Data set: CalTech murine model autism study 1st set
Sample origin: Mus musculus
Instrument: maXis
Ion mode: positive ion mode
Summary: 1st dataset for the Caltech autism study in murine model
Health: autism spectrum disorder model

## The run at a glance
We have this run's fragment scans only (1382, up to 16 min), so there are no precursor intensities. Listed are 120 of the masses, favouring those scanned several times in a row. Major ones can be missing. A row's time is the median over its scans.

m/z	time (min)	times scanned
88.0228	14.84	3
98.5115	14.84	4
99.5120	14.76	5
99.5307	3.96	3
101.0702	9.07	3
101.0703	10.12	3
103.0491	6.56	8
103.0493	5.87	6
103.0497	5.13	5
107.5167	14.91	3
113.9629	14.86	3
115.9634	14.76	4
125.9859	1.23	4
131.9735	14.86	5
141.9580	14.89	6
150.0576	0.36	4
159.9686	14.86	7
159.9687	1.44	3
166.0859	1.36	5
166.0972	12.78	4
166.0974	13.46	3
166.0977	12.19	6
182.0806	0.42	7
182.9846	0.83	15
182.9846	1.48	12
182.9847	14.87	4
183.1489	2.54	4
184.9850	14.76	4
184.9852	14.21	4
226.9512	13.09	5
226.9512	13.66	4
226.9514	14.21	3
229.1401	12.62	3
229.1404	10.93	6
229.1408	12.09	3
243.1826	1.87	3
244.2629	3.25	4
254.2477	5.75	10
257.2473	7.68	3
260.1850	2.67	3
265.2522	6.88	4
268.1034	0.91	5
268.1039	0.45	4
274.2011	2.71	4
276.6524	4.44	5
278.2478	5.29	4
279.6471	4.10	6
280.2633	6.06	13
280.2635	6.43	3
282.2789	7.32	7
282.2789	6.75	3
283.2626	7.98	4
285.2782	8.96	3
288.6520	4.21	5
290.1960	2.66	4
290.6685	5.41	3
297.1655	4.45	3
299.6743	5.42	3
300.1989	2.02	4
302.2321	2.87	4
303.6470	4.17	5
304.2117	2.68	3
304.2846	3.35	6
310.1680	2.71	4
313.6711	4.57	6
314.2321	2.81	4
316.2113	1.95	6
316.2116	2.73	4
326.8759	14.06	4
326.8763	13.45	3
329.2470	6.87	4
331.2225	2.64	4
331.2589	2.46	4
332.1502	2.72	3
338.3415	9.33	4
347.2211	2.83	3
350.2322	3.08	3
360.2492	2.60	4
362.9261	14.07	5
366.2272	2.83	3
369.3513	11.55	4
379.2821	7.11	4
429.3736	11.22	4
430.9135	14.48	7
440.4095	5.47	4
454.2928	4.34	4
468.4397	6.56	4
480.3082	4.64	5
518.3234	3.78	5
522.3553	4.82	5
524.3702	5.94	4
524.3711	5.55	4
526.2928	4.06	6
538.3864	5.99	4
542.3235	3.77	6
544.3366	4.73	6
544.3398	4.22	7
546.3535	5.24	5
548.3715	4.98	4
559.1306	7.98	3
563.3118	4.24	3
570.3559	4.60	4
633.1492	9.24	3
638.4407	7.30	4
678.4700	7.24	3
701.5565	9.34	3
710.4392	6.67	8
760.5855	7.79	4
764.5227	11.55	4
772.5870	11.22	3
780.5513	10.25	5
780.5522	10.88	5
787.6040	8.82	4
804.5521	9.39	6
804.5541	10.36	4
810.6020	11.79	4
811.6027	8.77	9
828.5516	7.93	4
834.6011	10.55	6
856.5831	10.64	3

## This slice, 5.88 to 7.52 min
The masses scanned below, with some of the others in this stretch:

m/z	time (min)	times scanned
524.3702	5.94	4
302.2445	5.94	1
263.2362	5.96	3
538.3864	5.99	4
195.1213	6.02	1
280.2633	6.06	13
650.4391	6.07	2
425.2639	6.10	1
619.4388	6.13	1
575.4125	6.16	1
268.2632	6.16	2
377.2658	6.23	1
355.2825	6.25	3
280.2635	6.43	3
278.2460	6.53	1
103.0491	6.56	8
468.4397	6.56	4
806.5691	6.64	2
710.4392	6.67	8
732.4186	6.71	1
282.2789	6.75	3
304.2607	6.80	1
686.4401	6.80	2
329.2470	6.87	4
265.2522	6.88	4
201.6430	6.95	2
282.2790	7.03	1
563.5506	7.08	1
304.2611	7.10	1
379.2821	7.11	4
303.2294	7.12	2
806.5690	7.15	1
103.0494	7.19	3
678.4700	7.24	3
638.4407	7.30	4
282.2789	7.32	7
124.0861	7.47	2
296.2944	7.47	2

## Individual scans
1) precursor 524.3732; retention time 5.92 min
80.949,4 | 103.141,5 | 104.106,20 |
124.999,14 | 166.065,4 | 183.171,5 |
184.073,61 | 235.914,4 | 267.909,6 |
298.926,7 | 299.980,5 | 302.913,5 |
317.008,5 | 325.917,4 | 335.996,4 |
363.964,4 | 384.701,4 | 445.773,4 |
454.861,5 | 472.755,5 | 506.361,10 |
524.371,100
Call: Fragments are those of a lysophosphatidylcholine. Mass fits LPC 18:0, C26H54NO7P, as [M+H]+.
Assigned peaks: 524.371: C26H55NO7P+ (precursor); 506.361: C26H53NO6P+ (loss of H2O); 184.073: C5H15NO4P+; 166.065: C12H8N+; 124.999: C2H6O4P+; 104.106: C5H14NO+

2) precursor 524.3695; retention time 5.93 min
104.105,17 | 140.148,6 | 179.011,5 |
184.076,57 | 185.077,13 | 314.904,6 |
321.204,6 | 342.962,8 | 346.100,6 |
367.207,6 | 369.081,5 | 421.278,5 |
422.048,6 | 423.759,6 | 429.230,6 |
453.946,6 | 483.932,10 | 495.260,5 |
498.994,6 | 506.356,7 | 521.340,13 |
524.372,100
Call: Ion formula C26H55NO7P+; adduct and structure open.

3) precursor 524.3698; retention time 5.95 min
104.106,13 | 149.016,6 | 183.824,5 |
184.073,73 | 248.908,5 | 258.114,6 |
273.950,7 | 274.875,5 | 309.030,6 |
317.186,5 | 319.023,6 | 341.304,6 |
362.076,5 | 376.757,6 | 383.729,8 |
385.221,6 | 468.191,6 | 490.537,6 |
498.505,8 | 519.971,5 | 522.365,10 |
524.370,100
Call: lysophosphatidylcholine; LPC 18:0; C26H54NO7P; [M+H]+.
Assigned peaks: 341.304: C21H41O3+; 184.073: C5H15NO4P+; 104.106: C5H14NO+

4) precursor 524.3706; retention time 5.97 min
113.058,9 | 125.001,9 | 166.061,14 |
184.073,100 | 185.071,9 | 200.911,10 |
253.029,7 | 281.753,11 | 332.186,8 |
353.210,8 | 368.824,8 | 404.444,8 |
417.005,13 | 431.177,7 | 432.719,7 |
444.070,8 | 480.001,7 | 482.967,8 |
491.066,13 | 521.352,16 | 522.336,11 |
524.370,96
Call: Ion formula C26H55NO7P+; adduct and structure open. Estimated probability 1.00.
Assigned peaks: 524.370: C26H55NO7P+ (precursor); 353.210: C16H34O6P+; 184.073: C5H15NO4P+; 166.061: C5H13NO3P+; 113.058: C6H9O2+

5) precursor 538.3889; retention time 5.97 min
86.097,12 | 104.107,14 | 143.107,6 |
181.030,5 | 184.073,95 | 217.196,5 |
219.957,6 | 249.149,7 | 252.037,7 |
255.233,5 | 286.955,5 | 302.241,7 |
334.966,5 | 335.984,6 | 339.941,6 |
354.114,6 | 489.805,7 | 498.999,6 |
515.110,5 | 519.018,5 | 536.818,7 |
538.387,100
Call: lysophosphatidylcholine; LPC 19:0; C27H56NO7P; [M+H]+.
Assigned peaks: 538.387: C27H57NO7P+ (precursor); 249.149: C15H21O3+; 184.073: C5H15NO4P+; 143.107: C8H15O2+; 104.107: C5H14NO+

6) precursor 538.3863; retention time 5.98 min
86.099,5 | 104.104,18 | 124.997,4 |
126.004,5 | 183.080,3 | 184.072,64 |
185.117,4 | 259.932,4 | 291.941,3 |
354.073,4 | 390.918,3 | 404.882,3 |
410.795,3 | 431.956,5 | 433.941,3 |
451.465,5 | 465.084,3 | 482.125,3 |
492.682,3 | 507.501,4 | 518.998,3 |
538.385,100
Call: Ion C27H57NO7P+, likely [M+H]+ of C27H56NO7P; structure open. Estimated probability 0.84. Class: Glycerophospholipids.
Assigned peaks: 538.385: C27H57NO7P+ (precursor); 185.117: C10H17O3+; 184.072: C5H15NO4P+; 183.080: C13H11O+

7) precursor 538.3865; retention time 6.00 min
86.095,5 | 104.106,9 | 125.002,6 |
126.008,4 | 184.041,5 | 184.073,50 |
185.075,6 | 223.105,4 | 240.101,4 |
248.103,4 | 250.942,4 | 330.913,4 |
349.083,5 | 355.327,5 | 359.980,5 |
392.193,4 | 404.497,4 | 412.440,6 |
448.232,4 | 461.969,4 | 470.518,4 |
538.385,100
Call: LPC 19:0, C27H56NO7P, [M+H]+; lysophosphatidylcholine by its class-specific fragments.
Assigned peaks: 538.385: C27H57NO7P+ (precursor); 248.103: C10H19NO4P+; 184.073: C5H15NO4P+; 104.106: C5H14NO+; 86.095: C5H12N+

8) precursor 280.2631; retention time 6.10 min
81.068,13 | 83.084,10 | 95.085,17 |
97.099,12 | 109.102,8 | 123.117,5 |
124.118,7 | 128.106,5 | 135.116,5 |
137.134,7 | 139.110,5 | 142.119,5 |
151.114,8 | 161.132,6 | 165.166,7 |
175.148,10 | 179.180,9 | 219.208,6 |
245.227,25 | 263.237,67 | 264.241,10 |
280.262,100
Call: Ion formula C18H34NO+; adduct and structure open. Estimated probability 0.99.
Assigned peaks: 280.262: C18H34NO+ (precursor); 263.237: C18H31O+ (loss of NH3); 245.227: C18H29+ (loss of H2O + NH3); 219.208: C16H27+ (loss of C2H7NO); 179.180: C13H23+; 135.116: C10H15+; 128.106: C7H14NO+; 123.117: C9H15+; 95.085: C7H11+; 81.068: C6H9+

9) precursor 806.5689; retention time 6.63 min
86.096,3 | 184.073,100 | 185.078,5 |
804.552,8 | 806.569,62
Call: PC 38:6, C46H80NO8P, [M+H]+; phosphatidylcholine by its class-specific fragments.
Assigned peaks: 806.569: C46H81NO8P+ (precursor); 184.073: C5H15NO4P+

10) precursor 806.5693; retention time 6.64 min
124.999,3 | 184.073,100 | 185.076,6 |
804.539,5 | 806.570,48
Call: Lipid: PC 38:6 (C46H80NO8P, [M+H]+).
Assigned peaks: 806.570: C46H81NO8P+ (precursor); 184.073: C5H15NO4P+

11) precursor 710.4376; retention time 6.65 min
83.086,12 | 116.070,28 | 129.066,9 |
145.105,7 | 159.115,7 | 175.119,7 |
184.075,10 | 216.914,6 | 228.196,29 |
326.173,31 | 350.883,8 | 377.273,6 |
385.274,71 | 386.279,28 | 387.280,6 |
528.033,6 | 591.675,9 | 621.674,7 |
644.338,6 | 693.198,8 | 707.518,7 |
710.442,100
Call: Probably PS O-32:6, C38H64NO9P, as [M+H]+. Estimated probability 0.75.
Assigned peaks: 710.442: C38H65NO9P+ (precursor); 385.274: C25H37O3+; 228.196: C13H26NO2+; 184.075: C12H10NO+; 116.070: C5H10NO2+; 83.086: C6H11+

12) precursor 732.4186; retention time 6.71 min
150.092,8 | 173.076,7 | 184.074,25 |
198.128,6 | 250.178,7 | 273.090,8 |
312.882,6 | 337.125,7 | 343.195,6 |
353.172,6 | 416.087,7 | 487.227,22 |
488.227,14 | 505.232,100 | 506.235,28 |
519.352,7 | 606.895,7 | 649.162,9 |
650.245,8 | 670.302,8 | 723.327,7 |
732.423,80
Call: Appears at about the same time as scan 11, and the two masses fit one molecule, C38H64NO9P, as [M+H]+ there and [M+Na]+ here. Tentatively the lipid PS O-32:6 (C38H64NO9P, [M+Na]+). This ion alone may not settle the call. Estimated probability 0.69.
Assigned peaks: 732.423: C38H64NNaO9P+ (precursor); 273.090: C19H13O2+; 198.128: C14H16N+; 150.092: C9H12NO+

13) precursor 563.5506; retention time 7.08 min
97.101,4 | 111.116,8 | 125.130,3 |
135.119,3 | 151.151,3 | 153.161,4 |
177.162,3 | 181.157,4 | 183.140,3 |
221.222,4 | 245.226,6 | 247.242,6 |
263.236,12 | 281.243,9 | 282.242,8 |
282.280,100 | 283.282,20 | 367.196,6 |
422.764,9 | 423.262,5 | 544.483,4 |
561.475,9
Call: Best ion formula, uncertain: C36H71N2O2+. Estimated probability 0.60.
Assigned peaks: 282.280: C18H36NO+; 282.242: C17H32NO2+; 263.236: C18H31O+; 247.242: C18H31+; 245.226: C18H29+; 111.116: C8H15+

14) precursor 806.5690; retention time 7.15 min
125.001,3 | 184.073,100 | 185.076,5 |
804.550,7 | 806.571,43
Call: Lipid: PC 38:6 (C46H80NO8P, [M+H]+).
Assigned peaks: 806.571: C46H81NO8P+ (precursor); 184.073: C5H15NO4P+

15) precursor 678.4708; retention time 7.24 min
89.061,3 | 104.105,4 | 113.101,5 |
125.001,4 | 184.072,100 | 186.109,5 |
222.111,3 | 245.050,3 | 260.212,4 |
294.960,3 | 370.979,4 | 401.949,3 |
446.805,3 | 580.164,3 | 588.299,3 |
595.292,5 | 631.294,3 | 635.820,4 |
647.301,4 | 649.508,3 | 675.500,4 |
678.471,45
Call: Best ion formula, uncertain: C35H69NO9P+. Estimated probability 0.63. Class: Glycerophospholipids.
Assigned peaks: 678.471: C35H69NO9P+ (precursor); 184.072: C5H15NO4P+

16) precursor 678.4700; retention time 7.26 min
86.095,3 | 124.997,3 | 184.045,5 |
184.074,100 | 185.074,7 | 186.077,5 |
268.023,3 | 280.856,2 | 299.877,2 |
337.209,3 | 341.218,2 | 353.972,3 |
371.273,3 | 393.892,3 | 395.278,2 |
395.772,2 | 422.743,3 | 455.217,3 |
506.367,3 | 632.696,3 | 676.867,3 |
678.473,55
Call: Tentatively the lipid PC 27:1;O (C35H68NO9P, [M+H]+). Estimated probability 0.66.
Assigned peaks: 678.473: C35H69NO9P+ (precursor); 184.074: C5H15NO4P+

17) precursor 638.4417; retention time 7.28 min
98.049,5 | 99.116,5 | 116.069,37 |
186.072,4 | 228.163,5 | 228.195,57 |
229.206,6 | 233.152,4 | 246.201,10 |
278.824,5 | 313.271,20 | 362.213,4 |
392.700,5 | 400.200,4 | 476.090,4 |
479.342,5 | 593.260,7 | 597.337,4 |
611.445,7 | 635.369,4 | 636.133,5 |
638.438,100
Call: Low-mass fragments fit 116.069 C5H10NO2+, 99.116 C7H15+. No formula scored well. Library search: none.

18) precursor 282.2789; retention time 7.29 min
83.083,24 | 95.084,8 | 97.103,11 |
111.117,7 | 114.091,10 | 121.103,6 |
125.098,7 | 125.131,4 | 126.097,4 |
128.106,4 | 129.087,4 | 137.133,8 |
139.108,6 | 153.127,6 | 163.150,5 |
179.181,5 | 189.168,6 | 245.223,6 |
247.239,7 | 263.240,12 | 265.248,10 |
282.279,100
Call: Ion formula C18H36NO+; adduct and structure open.

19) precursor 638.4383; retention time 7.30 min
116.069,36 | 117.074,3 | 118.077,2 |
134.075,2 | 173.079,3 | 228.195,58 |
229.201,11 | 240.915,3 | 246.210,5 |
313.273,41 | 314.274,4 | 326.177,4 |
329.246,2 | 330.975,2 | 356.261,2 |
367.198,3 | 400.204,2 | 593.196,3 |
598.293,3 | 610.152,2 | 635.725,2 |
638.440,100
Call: Best ion formula, uncertain: C32H65NO9P+. Estimated probability 0.57.
Assigned peaks: 638.440: C32H65NO9P+ (precursor); 313.273: C19H37O3+; 228.195: C13H26NO2+; 173.079: C8H13O4+; 116.069: C5H10NO2+

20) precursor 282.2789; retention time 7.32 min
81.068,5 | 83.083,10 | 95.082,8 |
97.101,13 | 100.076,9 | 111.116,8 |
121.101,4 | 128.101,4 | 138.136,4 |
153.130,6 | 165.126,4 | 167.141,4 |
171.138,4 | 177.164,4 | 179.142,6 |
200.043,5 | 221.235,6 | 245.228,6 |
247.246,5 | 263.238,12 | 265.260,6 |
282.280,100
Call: Tentatively the lipid FA 18:1 amide (C18H35NO, [M+H]+).

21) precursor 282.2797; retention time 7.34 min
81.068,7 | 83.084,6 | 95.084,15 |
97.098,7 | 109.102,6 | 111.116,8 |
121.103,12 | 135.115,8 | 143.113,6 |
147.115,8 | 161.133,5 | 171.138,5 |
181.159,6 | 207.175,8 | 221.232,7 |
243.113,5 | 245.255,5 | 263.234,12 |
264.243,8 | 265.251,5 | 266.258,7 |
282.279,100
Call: Ion formula C18H36NO+; adduct and structure open. A better scan would help confirm this.

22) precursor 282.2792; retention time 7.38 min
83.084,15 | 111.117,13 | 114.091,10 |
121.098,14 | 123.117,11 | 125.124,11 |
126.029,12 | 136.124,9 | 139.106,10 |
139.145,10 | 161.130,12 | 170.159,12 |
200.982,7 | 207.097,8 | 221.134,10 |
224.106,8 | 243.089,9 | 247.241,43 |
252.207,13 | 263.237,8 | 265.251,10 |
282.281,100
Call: Neutral losses: NH3 to 265.251, H2O + NH3 to 247.241. Low-mass fragments fit 123.117 C9H15+, 111.117 C8H15+, 83.084 C6H11+. No formula scored well. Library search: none.

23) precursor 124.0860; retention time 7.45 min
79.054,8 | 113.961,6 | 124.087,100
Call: Best ion formula, uncertain: C6H10N3+. A better scan would help confirm this.

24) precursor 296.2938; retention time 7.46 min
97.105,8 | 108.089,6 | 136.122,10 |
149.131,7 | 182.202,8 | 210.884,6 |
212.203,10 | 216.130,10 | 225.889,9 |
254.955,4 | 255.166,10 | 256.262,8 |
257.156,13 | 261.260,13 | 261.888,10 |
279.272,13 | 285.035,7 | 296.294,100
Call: Best ion formula, uncertain: C19H38NO+. A better scan would help confirm this.

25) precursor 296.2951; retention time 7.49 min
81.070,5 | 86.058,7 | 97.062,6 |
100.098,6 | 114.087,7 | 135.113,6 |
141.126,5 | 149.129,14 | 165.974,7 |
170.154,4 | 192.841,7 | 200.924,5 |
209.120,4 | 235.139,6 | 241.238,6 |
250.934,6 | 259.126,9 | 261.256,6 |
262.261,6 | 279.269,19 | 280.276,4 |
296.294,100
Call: Best ion formula, uncertain: C19H38NO+.

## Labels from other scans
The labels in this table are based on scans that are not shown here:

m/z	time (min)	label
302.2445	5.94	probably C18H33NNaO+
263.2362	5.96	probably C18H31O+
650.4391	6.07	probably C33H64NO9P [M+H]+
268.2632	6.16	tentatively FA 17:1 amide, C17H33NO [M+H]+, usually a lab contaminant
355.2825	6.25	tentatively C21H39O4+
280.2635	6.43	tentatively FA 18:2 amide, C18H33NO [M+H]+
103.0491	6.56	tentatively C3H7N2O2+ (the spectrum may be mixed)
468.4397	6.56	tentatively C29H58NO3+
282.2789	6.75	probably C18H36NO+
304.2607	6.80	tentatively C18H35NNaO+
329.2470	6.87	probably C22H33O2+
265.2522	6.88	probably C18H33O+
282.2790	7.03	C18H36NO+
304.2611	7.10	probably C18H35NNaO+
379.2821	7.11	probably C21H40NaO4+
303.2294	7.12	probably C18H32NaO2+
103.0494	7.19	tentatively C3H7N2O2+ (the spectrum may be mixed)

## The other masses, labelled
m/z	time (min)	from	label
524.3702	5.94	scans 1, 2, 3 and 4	LPC 18:0, C26H54NO7P [M+H]+
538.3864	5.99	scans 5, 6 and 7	LPC 19:0, C27H56NO7P [M+H]+
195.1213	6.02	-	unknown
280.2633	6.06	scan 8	C18H34NO+
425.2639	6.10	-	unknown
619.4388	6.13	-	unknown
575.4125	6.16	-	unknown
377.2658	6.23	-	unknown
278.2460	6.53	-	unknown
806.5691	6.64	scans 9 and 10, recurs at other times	PC 38:6, C46H80NO8P [M+H]+ (perhaps background, or a peak's tail)
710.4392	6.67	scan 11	likely PS O-32:6, C38H64NO9P [M+H]+
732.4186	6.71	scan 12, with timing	probably [M+Na]+ of the molecule that gives 710.4392 (likely PS O-32:6)
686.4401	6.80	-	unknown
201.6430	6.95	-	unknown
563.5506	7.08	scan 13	tentatively C36H71N2O2+
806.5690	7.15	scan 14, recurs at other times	PC 38:6, C46H80NO8P [M+H]+ (perhaps background, or a peak's tail)
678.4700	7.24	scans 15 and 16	tentatively PC 27:1;O, C35H68NO9P [M+H]+
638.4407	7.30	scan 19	tentatively C32H65NO9P+
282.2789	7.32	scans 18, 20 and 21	tentatively FA 18:1 amide, C18H35NO [M+H]+, usually a lab contaminant
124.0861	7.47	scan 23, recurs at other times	tentatively C6H10N3+ (perhaps background, or a peak's tail)
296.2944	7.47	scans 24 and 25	tentatively C19H38NO+

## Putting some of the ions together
- At 6.67 min, 2 masses probably come from one molecule, likely PS O-32:6 (C38H64NO9P): 710.4392 [M+H]+ and 732.4186 [M+Na]+.